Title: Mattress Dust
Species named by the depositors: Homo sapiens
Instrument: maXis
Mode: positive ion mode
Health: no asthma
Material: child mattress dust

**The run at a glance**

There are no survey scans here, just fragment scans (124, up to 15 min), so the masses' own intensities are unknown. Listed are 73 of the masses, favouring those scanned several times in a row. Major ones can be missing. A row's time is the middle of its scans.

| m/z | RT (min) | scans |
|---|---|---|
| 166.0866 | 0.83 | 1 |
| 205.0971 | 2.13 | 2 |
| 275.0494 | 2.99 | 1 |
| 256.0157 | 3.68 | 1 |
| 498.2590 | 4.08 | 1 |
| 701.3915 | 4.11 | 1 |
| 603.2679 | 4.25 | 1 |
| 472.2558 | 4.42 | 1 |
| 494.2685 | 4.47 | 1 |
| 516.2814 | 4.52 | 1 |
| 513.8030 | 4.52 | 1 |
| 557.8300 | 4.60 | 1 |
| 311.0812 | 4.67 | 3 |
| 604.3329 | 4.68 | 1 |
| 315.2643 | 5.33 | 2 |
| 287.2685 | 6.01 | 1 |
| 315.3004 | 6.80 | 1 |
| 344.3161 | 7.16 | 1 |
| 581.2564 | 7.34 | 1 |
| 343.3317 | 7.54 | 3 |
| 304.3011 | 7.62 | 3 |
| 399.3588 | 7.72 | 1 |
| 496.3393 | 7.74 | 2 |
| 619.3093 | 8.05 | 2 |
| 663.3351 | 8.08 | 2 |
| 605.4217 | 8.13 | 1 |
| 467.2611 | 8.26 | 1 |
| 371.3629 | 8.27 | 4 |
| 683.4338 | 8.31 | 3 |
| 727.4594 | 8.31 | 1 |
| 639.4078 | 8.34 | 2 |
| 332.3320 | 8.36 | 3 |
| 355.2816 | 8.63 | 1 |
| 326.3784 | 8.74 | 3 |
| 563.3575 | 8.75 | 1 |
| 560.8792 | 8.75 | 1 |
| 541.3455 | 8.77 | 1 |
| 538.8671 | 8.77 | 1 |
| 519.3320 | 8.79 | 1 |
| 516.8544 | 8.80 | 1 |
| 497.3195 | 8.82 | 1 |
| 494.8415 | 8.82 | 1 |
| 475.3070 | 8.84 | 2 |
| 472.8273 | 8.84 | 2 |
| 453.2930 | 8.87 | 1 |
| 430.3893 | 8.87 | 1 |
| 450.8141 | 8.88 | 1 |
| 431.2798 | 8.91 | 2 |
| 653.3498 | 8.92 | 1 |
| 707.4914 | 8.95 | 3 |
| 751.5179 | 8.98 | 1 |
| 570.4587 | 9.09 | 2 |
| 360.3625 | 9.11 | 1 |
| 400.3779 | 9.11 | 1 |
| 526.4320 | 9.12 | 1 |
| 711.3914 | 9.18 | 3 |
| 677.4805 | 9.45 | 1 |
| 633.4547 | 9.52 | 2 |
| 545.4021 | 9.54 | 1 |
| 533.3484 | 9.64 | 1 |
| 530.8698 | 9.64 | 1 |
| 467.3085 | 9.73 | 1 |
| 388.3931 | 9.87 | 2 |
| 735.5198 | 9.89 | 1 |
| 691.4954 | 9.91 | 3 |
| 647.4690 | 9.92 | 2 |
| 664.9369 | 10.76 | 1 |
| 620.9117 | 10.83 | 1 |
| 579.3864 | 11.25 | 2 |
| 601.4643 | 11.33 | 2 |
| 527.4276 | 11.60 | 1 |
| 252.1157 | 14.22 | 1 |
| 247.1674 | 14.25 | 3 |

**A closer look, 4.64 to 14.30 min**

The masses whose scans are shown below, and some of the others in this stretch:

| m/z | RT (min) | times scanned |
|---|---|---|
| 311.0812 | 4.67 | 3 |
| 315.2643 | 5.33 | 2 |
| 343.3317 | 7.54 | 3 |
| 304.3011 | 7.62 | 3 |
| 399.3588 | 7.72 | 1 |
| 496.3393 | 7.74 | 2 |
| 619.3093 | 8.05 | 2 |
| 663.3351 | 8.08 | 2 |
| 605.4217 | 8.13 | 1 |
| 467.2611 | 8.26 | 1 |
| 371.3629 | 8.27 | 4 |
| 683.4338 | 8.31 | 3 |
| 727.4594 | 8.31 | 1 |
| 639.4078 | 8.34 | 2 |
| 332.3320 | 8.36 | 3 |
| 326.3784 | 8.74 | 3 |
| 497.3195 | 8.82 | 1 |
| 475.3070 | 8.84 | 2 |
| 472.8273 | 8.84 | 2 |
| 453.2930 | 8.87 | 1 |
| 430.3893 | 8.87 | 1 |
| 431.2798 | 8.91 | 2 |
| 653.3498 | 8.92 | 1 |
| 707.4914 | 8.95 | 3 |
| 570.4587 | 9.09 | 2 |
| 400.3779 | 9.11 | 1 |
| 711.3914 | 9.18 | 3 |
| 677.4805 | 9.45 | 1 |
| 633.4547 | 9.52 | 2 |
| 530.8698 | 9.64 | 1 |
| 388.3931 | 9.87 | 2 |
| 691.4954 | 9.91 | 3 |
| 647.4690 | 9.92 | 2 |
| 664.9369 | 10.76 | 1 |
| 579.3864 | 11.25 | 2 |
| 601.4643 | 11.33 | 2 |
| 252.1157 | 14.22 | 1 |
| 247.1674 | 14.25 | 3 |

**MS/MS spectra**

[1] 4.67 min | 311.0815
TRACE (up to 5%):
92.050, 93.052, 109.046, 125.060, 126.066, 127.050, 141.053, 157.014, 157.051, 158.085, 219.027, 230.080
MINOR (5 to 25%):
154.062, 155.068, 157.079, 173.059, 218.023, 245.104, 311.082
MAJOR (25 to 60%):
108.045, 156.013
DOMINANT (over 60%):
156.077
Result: [M+H]+ of C12H14N4O4S, probably Sulfadimethoxine, COc1cc(NS(=O)(=O)c2ccc(N)cc2)nc(OC)n1. Class: Benzene and substituted derivatives.
Peak formulas, by exact mass: 92.050 C6H6N+ (*c1ccc(N)cc1) | 108.045 C6H6NO+ | 154.062 C6H8N3O2+ (*Nc1cc(OC)nc(OC)n1) | 156.013 C6H6NO2S+ (*S(=O)(=O)c1ccc(N)cc1) | 156.077 C6H10N3O2+ (*Nc1cc(OC)nc(OC)n1) | 218.023 C6H8N3O4S+ (*S(=O)(=O)Nc1cc(OC)nc(OC)n1) | 245.104 C12H13N4O2+ (loss of H2O2S) | 311.082 precursor
Possible structures for C12H14N4O4S [M+H]+ (probability): Sulfadimethoxine, COc1cc(NS(=O)(=O)c2ccc(N)cc2)nc(OC)n1: 0.78 | sulphamoprine, COc1cc(OC)nc(NS(=O)(=O)c2ccc(N)cc2)n1: 0.09 | Sulfadoxine, COc1ncnc(NS(=O)(=O)c2ccc(N)cc2)c1OC: 0.05 | something else: 0.08

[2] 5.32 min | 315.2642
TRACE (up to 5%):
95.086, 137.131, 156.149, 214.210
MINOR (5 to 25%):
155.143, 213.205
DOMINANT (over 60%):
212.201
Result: Tentatively 2-[3-(decanoylamino)propyl-dimethylazaniumyl]acetate, CCCCCCCCCC(=O)NCCC[N+](C)(C)CC(=O)[O-] (C17H34N2O3, [M+H]+).
Peak formulas, by exact mass: 155.143 C10H19O+ (loss of C7H16N2O2) | 212.201 C13H26NO+ (loss of C4H9NO2)
Possible structures for C17H34N2O3 [M+H]+ (probability): 2-[3-(decanoylamino)propyl-dimethylazaniumyl]acetate, CCCCCCCCCC(=O)NCCC[N+](C)(C)CC(=O)[O-]: 0.54 | something else: 0.46

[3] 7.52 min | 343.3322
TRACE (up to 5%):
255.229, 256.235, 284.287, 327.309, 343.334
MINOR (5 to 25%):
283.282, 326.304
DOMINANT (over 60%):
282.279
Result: C20H43N2O2+; most likely C20H42N2O2 as [M+H]+. No structure assigned.
Peak formulas, by exact mass: 282.279 C18H36NO+ (loss of C2H7NO) | 326.304 C20H40NO2+ (loss of NH3) | 343.334 precursor

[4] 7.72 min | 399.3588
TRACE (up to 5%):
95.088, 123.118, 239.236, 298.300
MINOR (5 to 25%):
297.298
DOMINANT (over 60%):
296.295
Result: [M+H]+ of C23H46N2O3; probably pendecamaine, CCCCCCCCCCCCCCCC(=O)NCCC[N+](C)(C)CC(=O)[O-] or a near isomer. Class: Carboxylic acids and derivatives.
Peak formulas, by exact mass: 296.295 C19H38NO+ (loss of C4H9NO2)

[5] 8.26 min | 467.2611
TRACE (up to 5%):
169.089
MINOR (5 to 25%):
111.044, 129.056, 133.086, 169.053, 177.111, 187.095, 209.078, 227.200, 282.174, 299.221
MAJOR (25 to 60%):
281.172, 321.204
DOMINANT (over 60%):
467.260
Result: Mass differences fit C6H10O4 to 321.204. Ranked ion formulas (unconfirmed): C20H39N2O10+ 0.09. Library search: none.

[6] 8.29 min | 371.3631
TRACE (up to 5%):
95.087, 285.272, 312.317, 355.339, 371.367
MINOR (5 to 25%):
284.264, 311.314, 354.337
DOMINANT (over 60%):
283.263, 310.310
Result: C22H47N2O2+; most likely C22H46N2O2 as [M+H]+. No structure assigned.
Peak formulas, by exact mass: 283.263 C18H35O2+ (loss of C4H12N2) | 310.310 C20H40NO+ (loss of C2H7NO) | 354.337 C22H44NO2+ (loss of NH3) | 371.367 precursor

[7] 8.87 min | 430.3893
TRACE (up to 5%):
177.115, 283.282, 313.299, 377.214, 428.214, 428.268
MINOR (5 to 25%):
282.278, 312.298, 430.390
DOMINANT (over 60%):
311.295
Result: [M]+ of C25H52NO4; a weak lead is bis(2-hydroxyethyl)-methyl-(2-octadecanoyloxyethyl)azanium, CCCCCCCCCCCCCCCCCC(=O)OCC[N+](C)(CCO)CCO or something close to it.
Peak formulas, by exact mass: 282.278 C18H36NO+ (loss of C7H16O3) | 311.295 C20H39O2+ (loss of C5H13NO2) | 430.390 precursor

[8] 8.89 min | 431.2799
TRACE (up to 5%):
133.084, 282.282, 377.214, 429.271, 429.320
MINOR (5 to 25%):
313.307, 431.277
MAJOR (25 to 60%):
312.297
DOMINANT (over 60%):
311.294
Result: The ion is C26H39O5+. A better scan would help confirm this.

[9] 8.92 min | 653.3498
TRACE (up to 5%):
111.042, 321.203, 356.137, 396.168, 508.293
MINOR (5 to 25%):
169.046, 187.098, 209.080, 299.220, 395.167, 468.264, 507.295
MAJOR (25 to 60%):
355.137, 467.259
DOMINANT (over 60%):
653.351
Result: Mass differences fit C6H10O4 to 507.295. Ranked ion formulas (unconfirmed): C32H54NaO12+ 0.09. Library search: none.

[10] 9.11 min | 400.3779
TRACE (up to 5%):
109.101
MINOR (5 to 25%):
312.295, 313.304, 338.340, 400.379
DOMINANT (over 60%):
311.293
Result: [M]+ of C24H50NO3; a weak lead is 2-hydroxyethyl-dimethyl-(2-octadecanoyloxyethyl)azanium, CCCCCCCCCCCCCCCCCC(=O)OCC[N+](C)(C)CCO or something close to it.
Peak formulas, by exact mass: 311.293 C20H39O2+ (loss of C4H11NO) | 338.340 C22H44NO+ (loss of C2H6O2) | 400.379 precursor

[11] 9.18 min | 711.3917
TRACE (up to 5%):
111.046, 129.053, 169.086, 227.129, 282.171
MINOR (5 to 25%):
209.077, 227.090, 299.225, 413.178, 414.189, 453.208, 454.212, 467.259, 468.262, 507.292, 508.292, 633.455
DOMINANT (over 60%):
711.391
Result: No confident formula. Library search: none.

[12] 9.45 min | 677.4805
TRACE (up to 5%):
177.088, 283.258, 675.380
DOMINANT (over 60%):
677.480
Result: The ion is C34H70NaO11+. Another ion of the same compound would help confirm this.

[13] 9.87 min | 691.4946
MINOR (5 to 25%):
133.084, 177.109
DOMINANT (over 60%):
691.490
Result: Best ion formula, uncertain: C35H72NaO11+. Another ion of the same compound would help confirm this.

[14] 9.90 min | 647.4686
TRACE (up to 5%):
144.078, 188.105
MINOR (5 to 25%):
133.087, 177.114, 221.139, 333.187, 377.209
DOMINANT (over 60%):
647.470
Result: Best ion formula, uncertain: C33H68NaO10+. A better scan would help confirm this.
Peak formulas, by exact mass: 133.087 C6H13O3+ | 177.114 C8H17O4+ | 221.139 C10H21O5+ | 647.470 precursor
Possible structures for C33H68O10 [M+Na]+ (probability): CCCCCCCCCCCCCCCOCCOCCOCCOCCOCCOCCOCCOCCOCCO: 0.15 | CCCCCCCCCCCCOCC(C)OCC(C)OCC(C)OCCOCCOCCOCCOCCOCCO: 0.06 | CCCCCCCCCCCCCOCCOCCOCCOCCOCCOCCOCCOCCOCCOCC: 0.05 | something else: 0.74

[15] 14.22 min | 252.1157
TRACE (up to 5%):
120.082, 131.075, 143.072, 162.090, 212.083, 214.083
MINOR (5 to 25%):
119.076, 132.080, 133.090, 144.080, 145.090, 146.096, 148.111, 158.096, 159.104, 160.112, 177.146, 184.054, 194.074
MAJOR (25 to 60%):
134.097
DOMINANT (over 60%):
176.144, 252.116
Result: Ranked ion formulas (unconfirmed): C12H18N3OS+ 0.33. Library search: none.

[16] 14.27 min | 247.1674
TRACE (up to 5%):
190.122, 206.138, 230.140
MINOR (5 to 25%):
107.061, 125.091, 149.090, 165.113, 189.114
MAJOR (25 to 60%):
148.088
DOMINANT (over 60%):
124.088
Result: Best ion formula, uncertain: C12H19N6+.
Peak formulas, by exact mass: 107.061 C6H7N2+ (loss of C6H12N4) | 124.088 C6H10N3+ (loss of C6H9N3) | 148.088 C8H10N3+ (loss of C4H9N3) | 165.113 C8H13N4+ (loss of C4H6N2) | 189.114 C10H13N4+ (loss of C2H6N2) | 206.138 C10H16N5+ (loss of C2H3N)

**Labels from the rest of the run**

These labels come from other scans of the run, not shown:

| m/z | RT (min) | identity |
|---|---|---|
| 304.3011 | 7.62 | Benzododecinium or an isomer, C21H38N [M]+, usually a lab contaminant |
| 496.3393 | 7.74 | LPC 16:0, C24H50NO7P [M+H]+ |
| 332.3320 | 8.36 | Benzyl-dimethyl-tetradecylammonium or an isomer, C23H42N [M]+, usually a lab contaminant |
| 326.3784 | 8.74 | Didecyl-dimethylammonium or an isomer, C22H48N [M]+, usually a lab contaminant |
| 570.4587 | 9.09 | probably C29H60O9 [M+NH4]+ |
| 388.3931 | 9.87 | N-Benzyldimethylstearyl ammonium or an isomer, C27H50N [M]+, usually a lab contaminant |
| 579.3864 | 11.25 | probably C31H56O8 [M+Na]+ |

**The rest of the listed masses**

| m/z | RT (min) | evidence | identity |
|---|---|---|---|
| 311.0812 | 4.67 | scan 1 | likely Sulfadimethoxine, C12H14N4O4S [M+H]+, often an added standard |
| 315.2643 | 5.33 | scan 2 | tentatively 2-[3-(decanoylamino)propyl-dimethylazaniumyl]acetate, C17H34N2O3 [M+H]+, usually a lab contaminant |
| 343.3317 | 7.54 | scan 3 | probably C20H42N2O2 [M+H]+ |
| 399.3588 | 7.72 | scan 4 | likely pendecamaine or an isomer, C23H46N2O3 [M+H]+, usually a lab contaminant |
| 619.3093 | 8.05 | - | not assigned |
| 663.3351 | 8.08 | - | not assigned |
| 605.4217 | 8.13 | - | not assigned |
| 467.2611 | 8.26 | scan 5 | not assigned |
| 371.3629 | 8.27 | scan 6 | probably C22H46N2O2 [M+H]+ |
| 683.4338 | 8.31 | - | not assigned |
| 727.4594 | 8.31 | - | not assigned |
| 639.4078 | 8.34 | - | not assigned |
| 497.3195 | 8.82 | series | probably a PEG-type polymer or detergent, in a series with steps of C2H4O |
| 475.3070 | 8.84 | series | probably a PEG-type polymer or detergent, in a series with steps of C2H4O |
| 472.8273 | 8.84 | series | probably a PEG-type polymer or detergent, in a series with steps of C2H4O |
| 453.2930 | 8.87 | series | probably a PEG-type polymer or detergent, in a series with steps of C2H4O |
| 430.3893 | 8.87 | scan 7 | tentatively bis(2-hydroxyethyl)-methyl-(2-octadecanoyloxyethyl)azanium or an isomer, C25H52NO4 [M]+, usually a lab contaminant |
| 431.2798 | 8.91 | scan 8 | probably C26H39O5+, in a PEG-type series, so probably a contaminant |
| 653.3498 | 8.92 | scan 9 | not assigned |
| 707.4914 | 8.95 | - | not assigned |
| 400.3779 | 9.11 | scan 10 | tentatively 2-hydroxyethyl-dimethyl-(2-octadecanoyloxyethyl)azanium or an isomer, C24H50NO3 [M]+, usually a lab contaminant |
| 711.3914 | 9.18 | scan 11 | not assigned |
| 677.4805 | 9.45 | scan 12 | probably C34H70NaO11+ |
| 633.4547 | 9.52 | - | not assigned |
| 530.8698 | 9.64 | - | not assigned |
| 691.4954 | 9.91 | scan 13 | tentatively C35H72NaO11+ |
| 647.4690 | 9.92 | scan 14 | tentatively C33H68NaO10+ |
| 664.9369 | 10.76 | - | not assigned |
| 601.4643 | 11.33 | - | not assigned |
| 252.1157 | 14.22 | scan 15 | not assigned |
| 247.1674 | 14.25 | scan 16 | tentatively C12H19N6+ |